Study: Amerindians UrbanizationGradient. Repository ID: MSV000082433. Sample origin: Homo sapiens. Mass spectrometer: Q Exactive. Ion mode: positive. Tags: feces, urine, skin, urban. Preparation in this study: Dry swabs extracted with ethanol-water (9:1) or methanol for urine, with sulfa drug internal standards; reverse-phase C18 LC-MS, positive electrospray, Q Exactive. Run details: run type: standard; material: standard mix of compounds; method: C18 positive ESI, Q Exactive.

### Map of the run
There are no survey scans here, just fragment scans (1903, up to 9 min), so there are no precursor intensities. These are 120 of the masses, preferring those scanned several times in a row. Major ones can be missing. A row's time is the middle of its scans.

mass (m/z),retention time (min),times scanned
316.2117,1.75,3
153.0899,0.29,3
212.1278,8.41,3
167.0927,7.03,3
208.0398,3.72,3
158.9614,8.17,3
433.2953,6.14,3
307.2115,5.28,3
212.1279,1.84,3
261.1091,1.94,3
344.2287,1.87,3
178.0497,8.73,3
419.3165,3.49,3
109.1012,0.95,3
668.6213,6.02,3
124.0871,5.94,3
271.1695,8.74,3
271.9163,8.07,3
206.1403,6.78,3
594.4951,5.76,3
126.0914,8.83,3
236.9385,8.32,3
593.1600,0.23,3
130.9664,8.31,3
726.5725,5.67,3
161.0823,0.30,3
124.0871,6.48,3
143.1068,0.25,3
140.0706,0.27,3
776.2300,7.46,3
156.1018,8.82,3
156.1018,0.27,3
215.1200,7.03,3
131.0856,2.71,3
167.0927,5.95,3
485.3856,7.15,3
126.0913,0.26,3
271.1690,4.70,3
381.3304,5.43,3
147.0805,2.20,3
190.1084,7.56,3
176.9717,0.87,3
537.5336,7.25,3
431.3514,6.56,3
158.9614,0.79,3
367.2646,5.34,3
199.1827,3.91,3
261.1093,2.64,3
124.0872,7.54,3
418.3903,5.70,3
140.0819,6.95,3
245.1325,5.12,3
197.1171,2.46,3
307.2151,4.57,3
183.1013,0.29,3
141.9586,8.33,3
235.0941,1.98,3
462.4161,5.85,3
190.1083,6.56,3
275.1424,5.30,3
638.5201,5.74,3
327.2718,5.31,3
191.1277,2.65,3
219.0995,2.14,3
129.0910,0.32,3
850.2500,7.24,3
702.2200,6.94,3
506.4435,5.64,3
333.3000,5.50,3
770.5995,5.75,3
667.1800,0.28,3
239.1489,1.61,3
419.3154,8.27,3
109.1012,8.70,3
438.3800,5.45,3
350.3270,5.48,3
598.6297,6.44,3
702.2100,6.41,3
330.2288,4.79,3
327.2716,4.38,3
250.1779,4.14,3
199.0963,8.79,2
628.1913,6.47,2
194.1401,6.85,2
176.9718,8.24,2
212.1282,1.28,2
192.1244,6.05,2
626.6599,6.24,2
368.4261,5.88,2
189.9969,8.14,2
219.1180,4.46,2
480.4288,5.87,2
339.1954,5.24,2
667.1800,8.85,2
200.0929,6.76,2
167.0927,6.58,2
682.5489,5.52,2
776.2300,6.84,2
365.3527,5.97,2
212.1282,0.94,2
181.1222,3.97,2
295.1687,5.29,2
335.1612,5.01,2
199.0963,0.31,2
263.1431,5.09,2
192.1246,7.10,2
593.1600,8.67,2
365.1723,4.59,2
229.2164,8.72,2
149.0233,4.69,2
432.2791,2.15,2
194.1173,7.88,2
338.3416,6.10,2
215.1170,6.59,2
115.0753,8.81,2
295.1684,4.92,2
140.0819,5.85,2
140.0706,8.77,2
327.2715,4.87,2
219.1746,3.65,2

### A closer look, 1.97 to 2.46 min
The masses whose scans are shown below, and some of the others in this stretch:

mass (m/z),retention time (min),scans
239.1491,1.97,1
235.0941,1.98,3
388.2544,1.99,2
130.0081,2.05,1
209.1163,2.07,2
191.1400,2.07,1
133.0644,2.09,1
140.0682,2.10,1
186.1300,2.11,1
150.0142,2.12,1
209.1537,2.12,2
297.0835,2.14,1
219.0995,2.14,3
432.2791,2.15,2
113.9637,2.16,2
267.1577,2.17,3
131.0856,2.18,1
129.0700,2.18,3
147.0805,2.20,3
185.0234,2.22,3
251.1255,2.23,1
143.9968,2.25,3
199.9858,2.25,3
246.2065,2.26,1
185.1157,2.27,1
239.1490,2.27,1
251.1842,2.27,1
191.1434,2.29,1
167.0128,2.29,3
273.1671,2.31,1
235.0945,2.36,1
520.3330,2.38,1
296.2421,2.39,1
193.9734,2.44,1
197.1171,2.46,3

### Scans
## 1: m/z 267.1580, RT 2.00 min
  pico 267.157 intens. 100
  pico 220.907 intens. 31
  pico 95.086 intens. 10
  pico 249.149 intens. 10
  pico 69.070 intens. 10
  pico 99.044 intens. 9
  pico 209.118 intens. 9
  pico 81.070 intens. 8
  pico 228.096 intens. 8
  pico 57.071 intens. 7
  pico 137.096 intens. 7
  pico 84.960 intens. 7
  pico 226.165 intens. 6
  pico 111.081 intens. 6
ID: Small ions: 137.096 C9H13O+, 111.081 C7H11O+, 95.086 C7H11+, 81.070 C6H9+, 69.070 C5H9+, 57.071 C4H9+.

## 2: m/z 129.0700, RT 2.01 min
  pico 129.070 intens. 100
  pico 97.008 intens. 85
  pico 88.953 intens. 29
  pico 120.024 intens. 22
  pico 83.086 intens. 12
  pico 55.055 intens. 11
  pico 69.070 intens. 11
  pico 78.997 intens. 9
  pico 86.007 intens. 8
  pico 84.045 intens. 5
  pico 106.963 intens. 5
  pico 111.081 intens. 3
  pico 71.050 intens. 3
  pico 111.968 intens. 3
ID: Tentative composition C10H9+. Some main peaks are unassigned, so the spectrum may be mixed.

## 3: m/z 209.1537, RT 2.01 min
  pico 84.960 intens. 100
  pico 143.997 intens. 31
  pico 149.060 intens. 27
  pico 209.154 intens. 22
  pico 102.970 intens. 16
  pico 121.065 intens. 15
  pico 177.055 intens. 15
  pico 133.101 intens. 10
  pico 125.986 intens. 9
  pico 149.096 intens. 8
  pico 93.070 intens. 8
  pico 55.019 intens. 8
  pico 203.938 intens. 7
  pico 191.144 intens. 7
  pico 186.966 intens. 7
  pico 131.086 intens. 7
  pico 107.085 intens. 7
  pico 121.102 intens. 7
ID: The ion is C13H21O2+. Some main peaks are unassigned, so the spectrum may be mixed.

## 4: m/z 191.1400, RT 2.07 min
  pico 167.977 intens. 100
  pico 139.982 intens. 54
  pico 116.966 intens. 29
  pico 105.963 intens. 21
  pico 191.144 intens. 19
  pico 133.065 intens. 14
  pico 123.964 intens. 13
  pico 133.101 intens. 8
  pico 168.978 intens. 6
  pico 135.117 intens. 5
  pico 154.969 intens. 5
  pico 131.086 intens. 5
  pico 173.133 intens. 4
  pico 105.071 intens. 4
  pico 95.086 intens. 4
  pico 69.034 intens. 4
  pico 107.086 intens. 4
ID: Small ions: 135.117 C10H15+, 133.101 C10H13+.

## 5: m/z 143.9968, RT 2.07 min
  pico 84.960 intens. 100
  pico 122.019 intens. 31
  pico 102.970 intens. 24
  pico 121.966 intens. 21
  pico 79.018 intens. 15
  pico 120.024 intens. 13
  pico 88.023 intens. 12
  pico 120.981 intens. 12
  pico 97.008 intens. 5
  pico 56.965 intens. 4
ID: Likely inorganic or metal-containing ion.

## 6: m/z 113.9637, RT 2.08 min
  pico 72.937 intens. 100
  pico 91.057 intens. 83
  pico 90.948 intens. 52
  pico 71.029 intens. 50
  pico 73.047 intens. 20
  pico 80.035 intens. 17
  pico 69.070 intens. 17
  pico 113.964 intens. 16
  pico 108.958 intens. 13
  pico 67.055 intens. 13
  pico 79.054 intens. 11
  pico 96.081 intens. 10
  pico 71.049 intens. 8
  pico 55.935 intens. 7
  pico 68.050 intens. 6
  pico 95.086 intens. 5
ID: Likely iron adduct ion: FeC2H4NO+.

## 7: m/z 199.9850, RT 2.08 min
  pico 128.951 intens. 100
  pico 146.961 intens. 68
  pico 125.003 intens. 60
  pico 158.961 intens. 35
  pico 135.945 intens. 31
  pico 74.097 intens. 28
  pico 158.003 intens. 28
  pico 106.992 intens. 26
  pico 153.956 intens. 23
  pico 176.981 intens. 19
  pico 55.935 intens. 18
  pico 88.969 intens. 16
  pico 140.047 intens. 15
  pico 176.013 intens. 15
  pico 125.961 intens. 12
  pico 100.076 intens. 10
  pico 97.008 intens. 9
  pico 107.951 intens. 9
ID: Likely inorganic or metal-containing ion.

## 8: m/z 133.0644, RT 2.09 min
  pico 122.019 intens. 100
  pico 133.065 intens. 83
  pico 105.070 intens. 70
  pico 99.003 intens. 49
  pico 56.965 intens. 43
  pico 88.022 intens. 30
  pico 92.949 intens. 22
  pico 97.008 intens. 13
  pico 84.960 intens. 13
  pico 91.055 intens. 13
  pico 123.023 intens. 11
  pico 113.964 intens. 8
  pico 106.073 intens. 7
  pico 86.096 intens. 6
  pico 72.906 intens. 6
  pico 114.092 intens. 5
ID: Tentative composition C9H9O+. A better scan would help confirm this. Some main peaks are unassigned, so the spectrum may be mixed.

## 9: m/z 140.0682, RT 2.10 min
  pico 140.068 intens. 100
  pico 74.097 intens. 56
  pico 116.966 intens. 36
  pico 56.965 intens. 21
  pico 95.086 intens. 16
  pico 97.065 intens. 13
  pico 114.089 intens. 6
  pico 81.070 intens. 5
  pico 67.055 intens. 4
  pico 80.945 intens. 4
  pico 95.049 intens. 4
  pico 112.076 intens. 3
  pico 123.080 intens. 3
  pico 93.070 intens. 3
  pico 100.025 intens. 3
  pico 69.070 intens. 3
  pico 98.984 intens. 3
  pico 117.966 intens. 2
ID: Tentative composition C5H11NNaO2+. The call may need more than this one scan. Some main peaks are unassigned, so the spectrum may be mixed.

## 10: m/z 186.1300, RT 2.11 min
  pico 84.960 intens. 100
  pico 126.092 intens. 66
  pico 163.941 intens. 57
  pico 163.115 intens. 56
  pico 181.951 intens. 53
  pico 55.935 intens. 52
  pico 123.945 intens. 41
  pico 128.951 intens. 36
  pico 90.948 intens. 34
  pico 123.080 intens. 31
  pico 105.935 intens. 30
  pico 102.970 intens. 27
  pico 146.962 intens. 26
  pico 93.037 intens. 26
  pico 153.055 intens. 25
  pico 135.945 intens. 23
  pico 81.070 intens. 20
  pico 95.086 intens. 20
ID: Small ions: 95.086 C7H11+, 81.070 C6H9+.

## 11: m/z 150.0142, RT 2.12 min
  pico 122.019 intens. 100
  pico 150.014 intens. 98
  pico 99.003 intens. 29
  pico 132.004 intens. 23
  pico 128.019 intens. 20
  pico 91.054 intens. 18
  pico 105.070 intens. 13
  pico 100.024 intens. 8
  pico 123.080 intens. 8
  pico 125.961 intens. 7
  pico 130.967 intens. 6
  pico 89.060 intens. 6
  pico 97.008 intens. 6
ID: Neutral losses: H2O to 132.004, CO to 122.019.

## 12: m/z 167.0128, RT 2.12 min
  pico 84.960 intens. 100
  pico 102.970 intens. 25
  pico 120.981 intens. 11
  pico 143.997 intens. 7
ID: Likely calcium adduct ion: CaC5H7N2O2+.

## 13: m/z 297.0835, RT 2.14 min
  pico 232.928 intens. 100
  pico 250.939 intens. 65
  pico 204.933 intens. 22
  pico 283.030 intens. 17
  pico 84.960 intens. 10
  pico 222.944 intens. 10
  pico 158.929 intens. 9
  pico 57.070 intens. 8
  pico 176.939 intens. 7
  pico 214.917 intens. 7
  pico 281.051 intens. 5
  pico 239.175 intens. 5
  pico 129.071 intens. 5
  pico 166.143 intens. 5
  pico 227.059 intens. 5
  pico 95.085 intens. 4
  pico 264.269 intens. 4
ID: Likely iron adduct ion: FeC10H25O4S+.

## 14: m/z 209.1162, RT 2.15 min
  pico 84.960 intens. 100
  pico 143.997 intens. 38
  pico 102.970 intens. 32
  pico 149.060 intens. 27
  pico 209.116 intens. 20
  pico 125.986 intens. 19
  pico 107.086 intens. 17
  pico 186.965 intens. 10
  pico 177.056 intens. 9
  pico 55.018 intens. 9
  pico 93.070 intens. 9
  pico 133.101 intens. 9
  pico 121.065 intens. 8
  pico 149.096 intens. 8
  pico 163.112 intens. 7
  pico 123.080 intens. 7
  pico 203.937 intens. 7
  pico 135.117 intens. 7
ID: Tentative composition C12H17O3+. Some main peaks are unassigned, so the spectrum may be mixed.

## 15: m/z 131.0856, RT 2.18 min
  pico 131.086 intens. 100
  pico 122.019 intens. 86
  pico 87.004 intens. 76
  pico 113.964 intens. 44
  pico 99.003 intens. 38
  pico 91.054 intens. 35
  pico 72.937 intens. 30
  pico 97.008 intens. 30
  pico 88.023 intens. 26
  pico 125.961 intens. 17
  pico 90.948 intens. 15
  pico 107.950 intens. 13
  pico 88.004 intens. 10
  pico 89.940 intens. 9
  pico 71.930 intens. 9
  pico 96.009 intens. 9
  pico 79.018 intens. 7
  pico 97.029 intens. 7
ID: Tentative composition C10H11+. Some main peaks are unassigned, so the spectrum may be mixed.

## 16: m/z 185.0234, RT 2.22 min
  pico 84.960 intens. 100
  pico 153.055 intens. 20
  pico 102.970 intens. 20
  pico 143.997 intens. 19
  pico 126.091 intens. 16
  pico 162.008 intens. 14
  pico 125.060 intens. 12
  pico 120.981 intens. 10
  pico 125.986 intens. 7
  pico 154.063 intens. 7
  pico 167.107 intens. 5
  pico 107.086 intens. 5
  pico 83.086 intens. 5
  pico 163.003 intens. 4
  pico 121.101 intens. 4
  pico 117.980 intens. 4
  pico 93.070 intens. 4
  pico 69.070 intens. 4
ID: Likely calcium adduct ion: CaC6H8N3Na+.

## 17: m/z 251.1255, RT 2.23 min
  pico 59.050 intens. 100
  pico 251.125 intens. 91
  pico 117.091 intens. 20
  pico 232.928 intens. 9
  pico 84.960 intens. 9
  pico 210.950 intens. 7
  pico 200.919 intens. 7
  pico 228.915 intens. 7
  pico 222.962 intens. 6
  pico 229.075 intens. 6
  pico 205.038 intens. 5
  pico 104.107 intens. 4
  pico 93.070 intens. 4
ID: C12H20NaO4+; most likely C12H20O4 as [M+Na]+. No structure assigned. A better scan would help confirm this.
Fragment ions: 59.050: C3H7O+; 93.070: C7H9+; 117.091: C6H13O2+; 251.125: C12H20NaO4+ precursor

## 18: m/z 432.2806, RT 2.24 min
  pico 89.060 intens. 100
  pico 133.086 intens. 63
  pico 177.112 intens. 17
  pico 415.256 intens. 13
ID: Likely Nonaethylene glycol, OCCOCCOCCOCCOCCOCCOCCOCCOCCO (C18H38O10, [M+NH4]+). Likely class: Organooxygen compounds.
Chance of each structure for C18H38O10 [M+NH4]+: Nonaethylene glycol, OCCOCCOCCOCCOCCOCCOCCOCCOCCO: 0.87; other: 0.13
Fragment ions: 89.060: C4H9O2+; 133.086: C6H13O3+; 177.112: C8H17O4+; 415.256: C18H39O10+ (NH3 lost)

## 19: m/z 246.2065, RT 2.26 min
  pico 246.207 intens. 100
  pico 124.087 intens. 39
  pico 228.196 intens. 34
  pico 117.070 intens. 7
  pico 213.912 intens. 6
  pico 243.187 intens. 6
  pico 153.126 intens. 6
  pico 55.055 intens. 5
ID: Tentative composition C13H28NO3+. A better scan would help confirm this.

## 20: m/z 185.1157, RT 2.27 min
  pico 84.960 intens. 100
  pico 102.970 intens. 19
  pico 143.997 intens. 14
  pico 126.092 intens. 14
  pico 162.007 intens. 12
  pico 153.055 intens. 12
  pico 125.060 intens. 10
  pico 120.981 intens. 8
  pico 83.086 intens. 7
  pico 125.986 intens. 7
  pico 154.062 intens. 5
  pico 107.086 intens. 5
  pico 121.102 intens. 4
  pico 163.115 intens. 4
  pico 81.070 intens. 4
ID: Tentative composition C8H18NaO3+. This ion alone may not settle the call. Some main peaks are unassigned, so the spectrum may be mixed.

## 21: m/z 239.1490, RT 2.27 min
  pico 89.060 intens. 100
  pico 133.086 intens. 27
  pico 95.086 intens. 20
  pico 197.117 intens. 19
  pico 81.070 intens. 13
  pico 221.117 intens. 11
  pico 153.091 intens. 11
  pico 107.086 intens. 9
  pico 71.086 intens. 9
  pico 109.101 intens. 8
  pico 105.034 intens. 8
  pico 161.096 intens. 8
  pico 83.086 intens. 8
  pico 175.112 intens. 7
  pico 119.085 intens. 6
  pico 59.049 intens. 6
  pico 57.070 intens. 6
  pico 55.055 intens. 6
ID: Tentatively pentaethylene glycol, OCCOCCOCCOCCOCCO (C10H22O6, [M+H]+).
Chance of each structure for C10H22O6 [M+H]+: pentaethylene glycol, OCCOCCOCCOCCOCCO: 0.51; OCCOCC(COCCO)COCCO: 0.04; other: 0.45
Fragment ions: 55.055: C4H7+; 57.070: C4H9+; 59.049: C3H7O+; 71.086: C5H11+; 81.070: C6H9+; 83.086: C6H11+; 89.060: C4H9O2+; 95.086: C7H11+; 105.034: C7H5O+; 107.086: C8H11+; 109.101: C8H13+; 119.085: C9H11+; 133.086: C6H13O3+; 153.091: C9H13O2+

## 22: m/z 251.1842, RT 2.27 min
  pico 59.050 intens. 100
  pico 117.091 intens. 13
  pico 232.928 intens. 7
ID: Tentatively Tetrapropylene glycol, CC(O)COC(C)COC(C)COC(C)CO (C12H26O5, [M+H]+).
Chance of each structure for C12H26O5 [M+H]+: Tetrapropylene glycol, CC(O)COC(C)COC(C)COC(C)CO: 0.62; CC(O)COC(C)COCC(C)OCC(C)O: 0.05; other: 0.33
Fragment ions: 59.050: C3H7O+; 117.091: C6H13O2+

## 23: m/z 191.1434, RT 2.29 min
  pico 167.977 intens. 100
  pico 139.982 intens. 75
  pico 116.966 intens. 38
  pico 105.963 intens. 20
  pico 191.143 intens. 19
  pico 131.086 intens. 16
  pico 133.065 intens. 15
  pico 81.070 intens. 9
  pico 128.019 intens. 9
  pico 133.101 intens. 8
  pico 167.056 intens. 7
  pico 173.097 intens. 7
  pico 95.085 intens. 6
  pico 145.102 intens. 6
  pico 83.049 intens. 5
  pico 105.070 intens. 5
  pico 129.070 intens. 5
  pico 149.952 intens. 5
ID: The ion is C13H19O+. A better scan would help confirm this. Some main peaks are unassigned, so the spectrum may be mixed.

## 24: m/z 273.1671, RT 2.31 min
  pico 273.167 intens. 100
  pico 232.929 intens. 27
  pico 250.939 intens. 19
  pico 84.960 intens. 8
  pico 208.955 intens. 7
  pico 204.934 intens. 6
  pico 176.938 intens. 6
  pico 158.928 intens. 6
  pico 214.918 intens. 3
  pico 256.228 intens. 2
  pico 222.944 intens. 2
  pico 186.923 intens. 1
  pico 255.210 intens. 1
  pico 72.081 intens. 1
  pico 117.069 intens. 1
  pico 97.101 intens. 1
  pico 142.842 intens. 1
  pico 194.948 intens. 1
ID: Appears at about the same time as scan 22, and together they fit one molecule, C12H26O5, as [M+H]+ there and [M+Na]+ here. That would make the ion C12H26NaO5+.

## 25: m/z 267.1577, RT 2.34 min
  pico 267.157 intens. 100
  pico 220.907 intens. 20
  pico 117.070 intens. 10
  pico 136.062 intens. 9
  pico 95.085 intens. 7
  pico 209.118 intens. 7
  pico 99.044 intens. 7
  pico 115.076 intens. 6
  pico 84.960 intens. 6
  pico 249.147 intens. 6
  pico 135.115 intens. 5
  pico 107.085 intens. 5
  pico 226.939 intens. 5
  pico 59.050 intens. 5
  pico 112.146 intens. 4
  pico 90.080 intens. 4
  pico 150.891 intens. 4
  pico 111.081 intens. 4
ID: Neutral losses: H2O to 249.147, C5H8O4 to 135.115. Small ions: 117.070 C9H9+, 115.076 C6H11O2+, 107.085 C8H11+, 95.085 C7H11+, 59.050 C3H7O+.

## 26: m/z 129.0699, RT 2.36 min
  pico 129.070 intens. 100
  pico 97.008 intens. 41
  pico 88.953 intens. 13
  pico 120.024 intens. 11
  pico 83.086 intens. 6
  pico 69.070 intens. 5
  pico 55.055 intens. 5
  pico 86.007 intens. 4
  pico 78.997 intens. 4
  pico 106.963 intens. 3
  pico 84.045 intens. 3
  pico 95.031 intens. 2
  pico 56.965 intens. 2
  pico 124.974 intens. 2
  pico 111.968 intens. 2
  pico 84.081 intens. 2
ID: Tentative composition C10H9+.

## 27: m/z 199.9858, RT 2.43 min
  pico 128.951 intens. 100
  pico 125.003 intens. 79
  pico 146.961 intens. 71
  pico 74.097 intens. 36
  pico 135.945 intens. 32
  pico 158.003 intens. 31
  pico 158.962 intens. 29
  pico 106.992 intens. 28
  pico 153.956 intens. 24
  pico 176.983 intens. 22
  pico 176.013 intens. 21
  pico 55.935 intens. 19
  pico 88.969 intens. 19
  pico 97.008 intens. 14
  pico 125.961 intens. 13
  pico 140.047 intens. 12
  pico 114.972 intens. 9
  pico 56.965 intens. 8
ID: Likely inorganic or metal-containing ion.

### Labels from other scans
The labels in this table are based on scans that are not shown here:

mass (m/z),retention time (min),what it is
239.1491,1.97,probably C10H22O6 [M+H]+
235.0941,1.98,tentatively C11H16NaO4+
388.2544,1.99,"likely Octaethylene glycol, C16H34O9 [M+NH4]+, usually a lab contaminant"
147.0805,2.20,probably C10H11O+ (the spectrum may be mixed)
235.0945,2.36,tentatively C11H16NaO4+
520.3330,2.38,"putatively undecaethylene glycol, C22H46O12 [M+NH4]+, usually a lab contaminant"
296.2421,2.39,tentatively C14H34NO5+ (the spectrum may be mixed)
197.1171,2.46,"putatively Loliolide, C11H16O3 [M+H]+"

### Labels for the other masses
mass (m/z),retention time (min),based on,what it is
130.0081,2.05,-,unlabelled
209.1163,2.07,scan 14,tentatively C12H17O3+ (the spectrum may be mixed)
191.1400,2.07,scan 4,unlabelled
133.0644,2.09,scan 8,tentatively C9H9O+ (the spectrum may be mixed)
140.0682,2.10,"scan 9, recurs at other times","tentatively C5H11NNaO2+ (the spectrum may be mixed) (perhaps background, or a peak's tail)"
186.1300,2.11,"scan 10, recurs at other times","unlabelled (perhaps background, or a peak's tail)"
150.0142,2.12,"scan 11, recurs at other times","unlabelled (perhaps background, or a peak's tail)"
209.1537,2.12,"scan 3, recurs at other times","probably C13H21O2+ (the spectrum may be mixed) (perhaps background, or a peak's tail)"
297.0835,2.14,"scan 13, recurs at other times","probably an iron adduct ion (perhaps background, or a peak's tail)"
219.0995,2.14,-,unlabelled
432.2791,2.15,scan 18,"likely Nonaethylene glycol, C18H38O10 [M+NH4]+, usually a lab contaminant"
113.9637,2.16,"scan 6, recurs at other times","probably an iron adduct ion (perhaps background, or a peak's tail)"
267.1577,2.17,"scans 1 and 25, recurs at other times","unlabelled (perhaps background, or a peak's tail)"
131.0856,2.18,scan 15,tentatively C10H11+ (the spectrum may be mixed)
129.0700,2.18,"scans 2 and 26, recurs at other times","tentatively C10H9+ (the spectrum may be mixed) (perhaps background, or a peak's tail)"
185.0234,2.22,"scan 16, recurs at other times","probably a calcium adduct ion (perhaps background, or a peak's tail)"
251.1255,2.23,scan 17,probably C12H20O4 [M+Na]+
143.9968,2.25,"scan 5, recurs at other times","probably an inorganic or metal-containing ion (perhaps background, or a peak's tail)"
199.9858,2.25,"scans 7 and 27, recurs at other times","probably an inorganic or metal-containing ion (perhaps background, or a peak's tail)"
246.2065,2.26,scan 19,tentatively C13H28NO3+
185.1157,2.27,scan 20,tentatively C8H18NaO3+ (the spectrum may be mixed)
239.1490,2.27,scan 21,"tentatively pentaethylene glycol, C10H22O6 [M+H]+, usually a lab contaminant"
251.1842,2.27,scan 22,"tentatively Tetrapropylene glycol, C12H26O5 [M+H]+, usually a lab contaminant"
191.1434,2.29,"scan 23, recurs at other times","probably C13H19O+ (the spectrum may be mixed) (perhaps background, or a peak's tail)"
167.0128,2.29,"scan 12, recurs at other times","probably a calcium adduct ion (perhaps background, or a peak's tail)"
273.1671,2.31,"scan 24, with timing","probably [M+Na]+ of the molecule that gives 251.1842 (tentatively Tetrapropylene glycol), usually a lab contaminant"
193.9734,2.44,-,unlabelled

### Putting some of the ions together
- At 2.27 min, 2 masses probably come from one molecule, tentatively Tetrapropylene glycol (C12H26O5), usually a lab contaminant: 251.1842 [M+H]+ and 273.1671 [M+Na]+.